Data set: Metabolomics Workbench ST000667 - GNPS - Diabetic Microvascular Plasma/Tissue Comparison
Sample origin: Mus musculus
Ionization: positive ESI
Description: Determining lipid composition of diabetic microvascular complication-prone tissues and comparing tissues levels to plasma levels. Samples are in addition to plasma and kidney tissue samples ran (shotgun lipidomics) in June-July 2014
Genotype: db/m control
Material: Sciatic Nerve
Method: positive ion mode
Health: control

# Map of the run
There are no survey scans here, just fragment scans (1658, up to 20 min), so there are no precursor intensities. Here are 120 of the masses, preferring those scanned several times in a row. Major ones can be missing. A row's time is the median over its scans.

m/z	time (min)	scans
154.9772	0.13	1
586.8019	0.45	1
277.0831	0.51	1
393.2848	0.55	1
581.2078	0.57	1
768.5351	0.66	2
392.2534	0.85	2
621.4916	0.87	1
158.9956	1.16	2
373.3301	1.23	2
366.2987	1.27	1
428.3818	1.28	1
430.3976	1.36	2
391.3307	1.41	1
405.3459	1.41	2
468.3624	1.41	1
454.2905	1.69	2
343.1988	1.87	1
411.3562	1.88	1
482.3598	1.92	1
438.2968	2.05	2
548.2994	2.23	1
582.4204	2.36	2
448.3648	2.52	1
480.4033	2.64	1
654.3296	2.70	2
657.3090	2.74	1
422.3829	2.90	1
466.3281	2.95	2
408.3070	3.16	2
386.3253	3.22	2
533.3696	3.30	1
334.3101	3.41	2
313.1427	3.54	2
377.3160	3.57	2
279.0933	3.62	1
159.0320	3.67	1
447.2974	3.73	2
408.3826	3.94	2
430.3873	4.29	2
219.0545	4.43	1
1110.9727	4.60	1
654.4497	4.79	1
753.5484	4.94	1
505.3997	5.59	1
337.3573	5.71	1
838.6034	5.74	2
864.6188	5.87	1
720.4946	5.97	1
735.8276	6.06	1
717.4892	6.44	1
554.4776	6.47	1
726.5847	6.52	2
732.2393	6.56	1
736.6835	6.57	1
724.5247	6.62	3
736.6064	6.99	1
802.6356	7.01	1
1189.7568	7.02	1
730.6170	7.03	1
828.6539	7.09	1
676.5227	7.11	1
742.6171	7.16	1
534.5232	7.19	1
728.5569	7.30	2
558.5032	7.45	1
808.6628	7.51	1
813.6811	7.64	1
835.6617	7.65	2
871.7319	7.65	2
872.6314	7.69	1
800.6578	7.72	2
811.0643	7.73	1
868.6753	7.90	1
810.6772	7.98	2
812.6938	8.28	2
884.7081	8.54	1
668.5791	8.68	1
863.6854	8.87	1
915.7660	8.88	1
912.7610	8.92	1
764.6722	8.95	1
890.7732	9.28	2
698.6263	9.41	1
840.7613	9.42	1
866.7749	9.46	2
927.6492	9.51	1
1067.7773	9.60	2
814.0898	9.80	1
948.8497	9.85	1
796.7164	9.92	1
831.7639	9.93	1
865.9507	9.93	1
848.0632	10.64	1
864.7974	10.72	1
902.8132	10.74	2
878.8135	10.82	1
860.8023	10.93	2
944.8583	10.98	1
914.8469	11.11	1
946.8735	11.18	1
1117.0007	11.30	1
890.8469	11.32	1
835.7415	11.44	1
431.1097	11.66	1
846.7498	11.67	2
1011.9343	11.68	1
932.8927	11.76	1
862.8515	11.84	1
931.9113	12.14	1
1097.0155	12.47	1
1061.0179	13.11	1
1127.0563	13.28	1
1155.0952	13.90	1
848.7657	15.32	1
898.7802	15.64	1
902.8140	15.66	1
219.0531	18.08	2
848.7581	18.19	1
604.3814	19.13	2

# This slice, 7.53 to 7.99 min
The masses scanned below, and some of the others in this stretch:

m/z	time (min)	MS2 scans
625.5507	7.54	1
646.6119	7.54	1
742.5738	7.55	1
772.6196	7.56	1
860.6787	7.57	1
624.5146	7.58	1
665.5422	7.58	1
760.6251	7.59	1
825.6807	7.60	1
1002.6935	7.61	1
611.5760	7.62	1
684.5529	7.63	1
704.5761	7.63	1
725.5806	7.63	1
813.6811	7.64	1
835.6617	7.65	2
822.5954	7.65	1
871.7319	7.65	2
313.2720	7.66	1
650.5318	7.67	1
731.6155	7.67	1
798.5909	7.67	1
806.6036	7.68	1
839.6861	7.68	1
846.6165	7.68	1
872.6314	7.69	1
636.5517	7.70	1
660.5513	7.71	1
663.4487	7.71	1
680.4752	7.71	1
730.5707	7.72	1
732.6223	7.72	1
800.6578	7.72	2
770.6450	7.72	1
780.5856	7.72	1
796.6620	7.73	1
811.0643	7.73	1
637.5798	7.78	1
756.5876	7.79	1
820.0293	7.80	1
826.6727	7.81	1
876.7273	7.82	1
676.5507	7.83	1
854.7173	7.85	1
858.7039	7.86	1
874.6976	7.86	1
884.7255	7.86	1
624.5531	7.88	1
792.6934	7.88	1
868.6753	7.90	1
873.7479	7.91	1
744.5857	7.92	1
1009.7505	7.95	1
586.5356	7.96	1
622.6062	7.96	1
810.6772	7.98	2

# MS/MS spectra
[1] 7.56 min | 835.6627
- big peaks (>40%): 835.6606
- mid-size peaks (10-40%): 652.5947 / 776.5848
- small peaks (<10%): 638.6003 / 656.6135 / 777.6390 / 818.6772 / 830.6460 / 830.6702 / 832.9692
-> Ion formula C47H93N2NaO6P+; adduct and structure open.

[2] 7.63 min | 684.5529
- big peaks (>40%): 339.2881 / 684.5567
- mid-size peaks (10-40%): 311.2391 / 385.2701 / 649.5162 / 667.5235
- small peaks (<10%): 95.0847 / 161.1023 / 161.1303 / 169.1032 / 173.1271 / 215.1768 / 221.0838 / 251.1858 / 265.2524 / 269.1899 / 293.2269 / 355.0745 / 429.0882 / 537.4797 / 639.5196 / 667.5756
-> DG 18:1_22:6, C43H70O5, [M+NH4]+; diacylglycerol by its class-specific fragments. Chain lengths come from the fragments; sn-positions and double-bond positions are open.
Annotated peaks: m/z 684.5567 precursor; m/z 649.5162 C43H69O4+; m/z 339.2881 C21H39O3+; m/z 311.2391 C22H31O+; m/z 293.2269 C22H29+; m/z 265.2524 C18H33O+

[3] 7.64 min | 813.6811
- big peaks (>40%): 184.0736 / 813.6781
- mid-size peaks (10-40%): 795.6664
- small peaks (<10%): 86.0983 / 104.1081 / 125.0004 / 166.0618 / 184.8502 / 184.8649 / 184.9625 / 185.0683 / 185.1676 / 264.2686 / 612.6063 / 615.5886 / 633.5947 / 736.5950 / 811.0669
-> sphingomyelin; SM 42:2;O2; C47H93N2O6P; [M+H]+.
Annotated peaks: m/z 813.6781 precursor; m/z 184.0736 C5H15NO4P+; m/z 125.0004 C2H6O4P+

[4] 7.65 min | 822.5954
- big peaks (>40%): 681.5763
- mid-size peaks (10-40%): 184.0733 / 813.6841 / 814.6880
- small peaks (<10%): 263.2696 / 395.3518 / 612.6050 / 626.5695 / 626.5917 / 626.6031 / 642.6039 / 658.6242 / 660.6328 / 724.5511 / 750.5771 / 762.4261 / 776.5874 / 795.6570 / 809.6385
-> Best ion formula, uncertain: C47H85NO8P+.
Annotated peaks: m/z 642.6039 C39H80NO5+; m/z 395.3518 C25H47O3+; m/z 184.0733 C5H15NO4P+

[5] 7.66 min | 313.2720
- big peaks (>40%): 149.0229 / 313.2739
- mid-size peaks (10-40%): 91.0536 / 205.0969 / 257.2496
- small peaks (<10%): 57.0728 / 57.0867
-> Best ion formula, uncertain: C19H37O3+.

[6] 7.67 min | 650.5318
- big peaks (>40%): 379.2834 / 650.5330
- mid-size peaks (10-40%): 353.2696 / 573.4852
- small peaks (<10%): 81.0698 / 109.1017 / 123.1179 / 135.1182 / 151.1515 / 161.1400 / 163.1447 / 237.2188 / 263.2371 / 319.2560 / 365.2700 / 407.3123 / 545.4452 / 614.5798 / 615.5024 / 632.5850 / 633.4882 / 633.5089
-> Best ion formula, uncertain: C39H72NO6+.
Annotated peaks: m/z 650.5330 precursor; m/z 633.5089 C39H69O6+; m/z 573.4852 C37H65O4+; m/z 379.2834 C23H39O4+; m/z 353.2696 C21H37O4+; m/z 263.2371 C18H31O+

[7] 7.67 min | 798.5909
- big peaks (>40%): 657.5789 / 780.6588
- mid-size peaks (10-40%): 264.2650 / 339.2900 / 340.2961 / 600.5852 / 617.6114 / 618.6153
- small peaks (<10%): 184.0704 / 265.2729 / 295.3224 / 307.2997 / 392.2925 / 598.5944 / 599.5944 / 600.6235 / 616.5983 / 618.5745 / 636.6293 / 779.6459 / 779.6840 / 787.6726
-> Ion formula C45H85NO8P+; adduct and structure open.
Annotated peaks: m/z 657.5789 C43H77O4+; m/z 618.6153 C41H80NO2+; m/z 599.5944 C38H79O4+; m/z 339.2900 C21H39O3+; m/z 307.2997 C21H39O+

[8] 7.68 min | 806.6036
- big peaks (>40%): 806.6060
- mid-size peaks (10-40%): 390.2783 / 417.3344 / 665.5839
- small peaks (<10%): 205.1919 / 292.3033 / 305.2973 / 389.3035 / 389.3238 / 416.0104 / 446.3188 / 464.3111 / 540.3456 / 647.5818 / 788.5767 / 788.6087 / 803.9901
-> Likely formula C47H84NO7P ([M+H]+, ion C47H85NO7P+).
Annotated peaks: m/z 806.6060 precursor; m/z 540.3456 C29H51NO6P+; m/z 417.3344 C27H45O3+; m/z 389.3035 C25H41O3+

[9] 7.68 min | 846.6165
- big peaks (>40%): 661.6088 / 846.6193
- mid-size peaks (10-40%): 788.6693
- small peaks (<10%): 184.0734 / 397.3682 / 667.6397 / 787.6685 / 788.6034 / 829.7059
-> Fragments are those of a phosphatidylserine. Mass fits PS 40:1, C46H88NO10P, as [M+H]+. Only the total of carbons and double bonds is known.

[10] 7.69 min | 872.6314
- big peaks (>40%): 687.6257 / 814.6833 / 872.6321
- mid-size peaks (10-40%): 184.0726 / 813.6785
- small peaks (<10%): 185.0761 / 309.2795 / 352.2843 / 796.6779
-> Level 3: PS 42:2 | C48H90NO10P | [M+H]+.
Annotated peaks: m/z 872.6321 precursor; m/z 687.6257 C45H83O4+

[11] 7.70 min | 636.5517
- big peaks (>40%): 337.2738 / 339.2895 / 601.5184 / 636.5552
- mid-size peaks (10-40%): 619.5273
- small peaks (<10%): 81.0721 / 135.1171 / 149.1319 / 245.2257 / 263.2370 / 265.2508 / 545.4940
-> [M+NH4]+ of DG 18:1_18:2, C39H70O5 (rule-based lipid annotation). Chain lengths come from the fragments; sn-positions and double-bond positions are open.
Annotated peaks: m/z 636.5552 precursor; m/z 619.5273 C39H71O5+; m/z 601.5184 C39H69O4+; m/z 339.2895 C21H39O3+; m/z 337.2738 C21H37O3+; m/z 263.2370 C18H31O+

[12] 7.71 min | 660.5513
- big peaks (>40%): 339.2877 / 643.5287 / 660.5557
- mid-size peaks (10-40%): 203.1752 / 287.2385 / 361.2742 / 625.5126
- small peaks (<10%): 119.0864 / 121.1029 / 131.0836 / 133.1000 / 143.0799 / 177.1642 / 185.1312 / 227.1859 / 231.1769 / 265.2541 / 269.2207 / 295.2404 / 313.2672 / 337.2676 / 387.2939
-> Likely formula C41H70O5 ([M+NH4]+, ion C41H74NO5+).
Annotated peaks: m/z 660.5557 precursor; m/z 643.5287 C41H71O5+; m/z 361.2742 C23H37O3+; m/z 339.2877 C21H39O3+; m/z 287.2385 C20H31O+; m/z 265.2541 C18H33O+

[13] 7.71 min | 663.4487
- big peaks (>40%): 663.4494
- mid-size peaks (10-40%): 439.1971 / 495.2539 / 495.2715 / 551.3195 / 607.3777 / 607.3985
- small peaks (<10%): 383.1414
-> Ion formula C42H64O4P+; adduct and structure open. This scan alone may not settle the call. Much of the strong signal is not assigned to this ion.

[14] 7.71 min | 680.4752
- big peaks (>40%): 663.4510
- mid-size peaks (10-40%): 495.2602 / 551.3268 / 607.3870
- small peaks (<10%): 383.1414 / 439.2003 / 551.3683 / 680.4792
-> [M+NH4]+ of C42H63O4P; probably Tris(2,4-di-tert-butylphenyl)phosphate, CC(C)(C)c1ccc(OP(=O)(Oc2ccc(C(C)(C)C)cc2C(C)(C)C)Oc2ccc(C(C)(C)C)cc2C(C)(C)C)c(C(C)(C)C)c1 or a near isomer. Likely class: Organic phosphoric acids and derivatives.
Structure candidates for C42H63O4P [M+NH4]+, most likely first: Tris(2,4-di-tert-butylphenyl)phosphate, CC(C)(C)c1ccc(OP(=O)(Oc2ccc(C(C)(C)C)cc2C(C)(C)C)Oc2ccc(C(C)(C)C)cc2C(C)(C)C)c(C(C)(C)C)c1 0.36; tris(3,5-ditert-butylphenyl) phosphate, CC(C)(C)c1cc(OP(=O)(Oc2cc(C(C)(C)C)cc(C(C)(C)C)c2)Oc2cc(C(C)(C)C)cc(C(C)(C)C)c2)cc(C(C)(C)C)c1 0.04; none of these 0.60
Annotated peaks: m/z 680.4792 precursor; m/z 663.4510 C42H64O4P+; m/z 551.3268 C34H48O4P+

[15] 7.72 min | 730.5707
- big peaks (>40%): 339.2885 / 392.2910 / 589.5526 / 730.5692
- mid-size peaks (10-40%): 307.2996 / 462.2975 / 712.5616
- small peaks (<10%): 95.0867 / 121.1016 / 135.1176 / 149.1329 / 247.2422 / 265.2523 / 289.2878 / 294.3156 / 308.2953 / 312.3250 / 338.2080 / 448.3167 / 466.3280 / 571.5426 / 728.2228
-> Likely formula C41H80NO7P ([M+H]+, ion C41H81NO7P+).
Annotated peaks: m/z 730.5692 precursor; m/z 712.5616 C41H79NO6P+; m/z 589.5526 C39H73O3+; m/z 466.3280 C23H49NO6P+; m/z 462.2975 C23H45NO6P+; m/z 392.2910 C20H43NO4P+; m/z 339.2885 C21H39O3+; m/z 308.2953 C20H38NO+; m/z 307.2996 C21H39O+; m/z 294.3156 C20H40N+; m/z 265.2523 C18H33O+

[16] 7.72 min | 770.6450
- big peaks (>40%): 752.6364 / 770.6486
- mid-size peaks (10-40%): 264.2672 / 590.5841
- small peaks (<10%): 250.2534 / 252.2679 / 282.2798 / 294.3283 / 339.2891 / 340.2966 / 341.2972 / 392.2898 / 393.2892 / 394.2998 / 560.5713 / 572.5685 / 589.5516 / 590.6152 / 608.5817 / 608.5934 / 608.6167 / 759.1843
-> Likely formula C45H87NO8 ([M+H]+, ion C45H88NO8+).
Annotated peaks: m/z 770.6486 precursor; m/z 752.6364 C45H86NO7+; m/z 590.5841 C39H76NO2+; m/z 339.2891 C21H39O3+; m/z 282.2798 C18H36NO+; m/z 264.2672 C18H34N+

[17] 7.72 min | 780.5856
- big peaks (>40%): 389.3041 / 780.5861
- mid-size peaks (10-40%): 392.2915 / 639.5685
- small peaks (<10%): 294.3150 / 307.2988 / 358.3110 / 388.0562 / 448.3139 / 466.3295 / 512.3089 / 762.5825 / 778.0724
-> A weak lead: PE O-40:5, C45H82NO7P, [M+H]+.
Annotated peaks: m/z 780.5861 precursor; m/z 762.5825 C45H81NO6P+; m/z 639.5685 C43H75O3+; m/z 392.2915 C20H43NO4P+; m/z 389.3041 C25H41O3+

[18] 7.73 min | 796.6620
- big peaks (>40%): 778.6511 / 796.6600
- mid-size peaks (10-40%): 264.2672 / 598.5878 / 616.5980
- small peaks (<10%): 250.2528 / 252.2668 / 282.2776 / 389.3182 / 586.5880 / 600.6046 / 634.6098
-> Likely formula C47H89NO8 ([M+H]+, ion C47H90NO8+).
Annotated peaks: m/z 796.6600 precursor; m/z 778.6511 C47H88NO7+; m/z 634.6098 C41H80NO3+; m/z 616.5980 C45H76+•; m/z 264.2672 C18H34N+

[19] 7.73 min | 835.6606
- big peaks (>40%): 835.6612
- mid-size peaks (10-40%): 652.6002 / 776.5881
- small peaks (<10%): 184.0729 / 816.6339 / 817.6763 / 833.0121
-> Appears at about the same time as scan 3, and together they fit one molecule, C47H93N2O6P, as [M+H]+ there and [M+Na]+ here. Lipid SM 42:2;O2 (C47H93N2O6P, [M+Na]+); chains and positions are not fixed.
Annotated peaks: m/z 835.6612 precursor; m/z 776.5881 C44H84NNaO6P+

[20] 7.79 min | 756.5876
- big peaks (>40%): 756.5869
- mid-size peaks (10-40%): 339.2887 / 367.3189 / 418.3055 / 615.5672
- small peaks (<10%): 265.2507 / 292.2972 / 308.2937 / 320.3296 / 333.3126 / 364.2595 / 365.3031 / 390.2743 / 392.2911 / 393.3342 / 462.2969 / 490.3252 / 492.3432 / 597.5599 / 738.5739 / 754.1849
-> Likely formula C43H82NO7P ([M+H]+, ion C43H83NO7P+). Likely class: Glycerophospholipids.
Annotated peaks: m/z 756.5869 precursor; m/z 615.5672 C41H75O3+; m/z 462.2969 C23H45NO6P+; m/z 418.3055 C22H45NO4P+; m/z 393.3342 C25H45O3+; m/z 392.2911 C20H43NO4P+; m/z 390.2743 C20H41NO4P+; m/z 367.3189 C23H43O3+; m/z 365.3031 C23H41O3+; m/z 339.2887 C21H39O3+

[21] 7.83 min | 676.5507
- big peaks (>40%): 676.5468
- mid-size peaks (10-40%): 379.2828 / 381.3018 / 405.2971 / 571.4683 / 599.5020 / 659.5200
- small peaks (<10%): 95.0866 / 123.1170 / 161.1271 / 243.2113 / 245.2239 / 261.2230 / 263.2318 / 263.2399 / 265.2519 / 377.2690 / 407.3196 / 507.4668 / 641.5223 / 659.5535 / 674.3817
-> Likely formula C41H70O6 ([M+NH4]+, ion C41H74NO6+).
Annotated peaks: m/z 676.5468 precursor; m/z 599.5020 C39H67O4+; m/z 571.4683 C37H63O4+; m/z 381.3018 C23H41O4+; m/z 379.2828 C23H39O4+; m/z 377.2690 C23H37O4+; m/z 265.2519 C18H33O+; m/z 261.2230 C18H29O+; m/z 243.2113 C18H27+; m/z 95.0866 C7H11+

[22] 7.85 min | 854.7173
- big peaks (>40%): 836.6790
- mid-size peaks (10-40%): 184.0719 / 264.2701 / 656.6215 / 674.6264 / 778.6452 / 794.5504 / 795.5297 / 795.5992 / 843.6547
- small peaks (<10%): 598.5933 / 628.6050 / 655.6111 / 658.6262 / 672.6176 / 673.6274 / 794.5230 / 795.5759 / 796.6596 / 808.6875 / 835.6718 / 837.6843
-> Best ion formula, uncertain: C54H96NO6+.

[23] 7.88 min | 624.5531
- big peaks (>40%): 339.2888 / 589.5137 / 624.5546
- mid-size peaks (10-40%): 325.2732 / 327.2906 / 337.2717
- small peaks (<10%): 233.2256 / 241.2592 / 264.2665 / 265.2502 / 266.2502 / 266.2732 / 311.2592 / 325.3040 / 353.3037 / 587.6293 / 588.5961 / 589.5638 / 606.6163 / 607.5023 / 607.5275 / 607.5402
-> Fragments are those of a diacylglycerol. Mass fits DG 35:2, C38H70O5, as [M+NH4]+. Only the total of carbons and double bonds is known.
Annotated peaks: m/z 624.5546 precursor; m/z 607.5275 C38H71O5+; m/z 353.3037 C22H41O3+; m/z 339.2888 C21H39O3+; m/z 337.2717 C21H37O3+; m/z 327.2906 C20H39O3+; m/z 325.2732 C20H37O3+

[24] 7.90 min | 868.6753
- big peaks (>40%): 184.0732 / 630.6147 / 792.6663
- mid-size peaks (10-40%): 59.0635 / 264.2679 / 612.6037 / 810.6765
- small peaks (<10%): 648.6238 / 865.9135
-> PC 42:3, C50H94NO8P, [M+H]+; phosphatidylcholine by its class-specific fragments. Sum composition; the individual chains are not resolved.
Annotated peaks: m/z 630.6147 C42H80NO2+; m/z 264.2679 C18H34N+; m/z 184.0732 C5H15NO4P+

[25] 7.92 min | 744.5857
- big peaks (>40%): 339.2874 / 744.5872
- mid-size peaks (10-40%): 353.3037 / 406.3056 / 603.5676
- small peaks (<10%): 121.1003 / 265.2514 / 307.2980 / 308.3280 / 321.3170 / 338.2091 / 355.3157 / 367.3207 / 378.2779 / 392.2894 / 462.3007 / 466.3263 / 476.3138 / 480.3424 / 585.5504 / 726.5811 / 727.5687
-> Likely formula C42H82NO7P ([M+H]+, ion C42H83NO7P+). Likely class: Glycerophospholipids.
Annotated peaks: m/z 744.5872 precursor; m/z 726.5811 C42H81NO6P+; m/z 603.5676 C40H75O3+; m/z 462.3007 C23H45NO6P+; m/z 406.3056 C21H45NO4P+; m/z 367.3207 C23H43O3+; m/z 353.3037 C22H41O3+; m/z 339.2874 C21H39O3+; m/z 321.3170 C22H41O+

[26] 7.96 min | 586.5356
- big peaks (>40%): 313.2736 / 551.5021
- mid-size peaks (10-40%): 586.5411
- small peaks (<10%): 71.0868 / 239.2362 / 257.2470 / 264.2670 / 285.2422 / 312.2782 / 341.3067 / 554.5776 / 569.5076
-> Lipid: DG 16:0_16:0 (C35H68O5, [M+NH4]+).
Annotated peaks: m/z 586.5411 precursor; m/z 551.5021 C35H67O4+; m/z 313.2736 C19H37O3+

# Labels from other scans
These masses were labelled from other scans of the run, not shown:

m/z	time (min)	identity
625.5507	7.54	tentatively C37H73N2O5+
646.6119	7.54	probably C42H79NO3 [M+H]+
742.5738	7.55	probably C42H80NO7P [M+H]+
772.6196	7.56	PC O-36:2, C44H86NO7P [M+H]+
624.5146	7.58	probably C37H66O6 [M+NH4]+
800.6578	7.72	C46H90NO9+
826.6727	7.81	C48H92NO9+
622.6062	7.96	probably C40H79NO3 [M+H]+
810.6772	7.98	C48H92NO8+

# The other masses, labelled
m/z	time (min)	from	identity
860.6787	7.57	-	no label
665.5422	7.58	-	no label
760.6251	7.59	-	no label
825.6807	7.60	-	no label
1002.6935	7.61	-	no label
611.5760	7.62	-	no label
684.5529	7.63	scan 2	DG 18:1_22:6, C43H70O5 [M+NH4]+
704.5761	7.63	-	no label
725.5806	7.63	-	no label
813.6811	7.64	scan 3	SM 42:2;O2, C47H93N2O6P [M+H]+
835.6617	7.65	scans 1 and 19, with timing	probably [M+Na]+ of the molecule that gives 813.6811 (SM 42:2;O2)
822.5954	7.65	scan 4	tentatively C47H85NO8P+
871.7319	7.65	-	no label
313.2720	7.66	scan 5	tentatively C19H37O3+
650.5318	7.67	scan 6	tentatively C39H72NO6+
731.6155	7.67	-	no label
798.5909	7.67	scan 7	C45H85NO8P+
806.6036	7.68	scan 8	probably C47H84NO7P [M+H]+
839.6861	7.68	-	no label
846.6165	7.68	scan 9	PS 40:1, C46H88NO10P [M+H]+
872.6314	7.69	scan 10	PS 42:2, C48H90NO10P [M+H]+
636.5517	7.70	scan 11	DG 18:1_18:2, C39H70O5 [M+NH4]+
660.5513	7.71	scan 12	probably C41H70O5 [M+NH4]+
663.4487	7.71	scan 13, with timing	probably [M+H]+ of the molecule that gives 680.4752 (likely Tris(2,4-di-tert-butylphenyl)phosphate or an isomer), usually a lab contaminant
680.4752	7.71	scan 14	likely Tris(2,4-di-tert-butylphenyl)phosphate or an isomer, C42H63O4P [M+NH4]+, usually a lab contaminant
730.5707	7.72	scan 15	probably C41H80NO7P [M+H]+
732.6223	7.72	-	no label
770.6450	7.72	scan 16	probably C45H87NO8 [M+H]+
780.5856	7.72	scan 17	tentatively PE O-40:5, C45H82NO7P [M+H]+
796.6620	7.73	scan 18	probably C47H89NO8 [M+H]+
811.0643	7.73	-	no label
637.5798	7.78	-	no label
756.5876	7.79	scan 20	probably C43H82NO7P [M+H]+
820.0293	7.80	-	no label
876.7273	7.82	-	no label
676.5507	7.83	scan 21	probably C41H70O6 [M+NH4]+
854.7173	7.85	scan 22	tentatively C54H96NO6+
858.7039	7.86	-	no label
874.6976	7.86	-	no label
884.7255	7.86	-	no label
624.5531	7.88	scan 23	DG 35:2, C38H70O5 [M+NH4]+
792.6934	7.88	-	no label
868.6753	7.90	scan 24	PC 42:3, C50H94NO8P [M+H]+
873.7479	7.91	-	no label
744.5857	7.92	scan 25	probably C42H82NO7P [M+H]+
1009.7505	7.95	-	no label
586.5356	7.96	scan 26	DG 16:0_16:0, C35H68O5 [M+NH4]+

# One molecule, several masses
- At 7.64 min, 2 masses probably come from one molecule, SM 42:2;O2 (C47H93N2O6P): 813.6811 [M+H]+ and 835.6617 [M+Na]+.
- At 7.71 min, 2 masses probably come from one molecule, likely Tris(2,4-di-tert-butylphenyl)phosphate or an isomer (C42H63O4P), usually a lab contaminant: 680.4752 [M+NH4]+ and 663.4487 [M+H]+.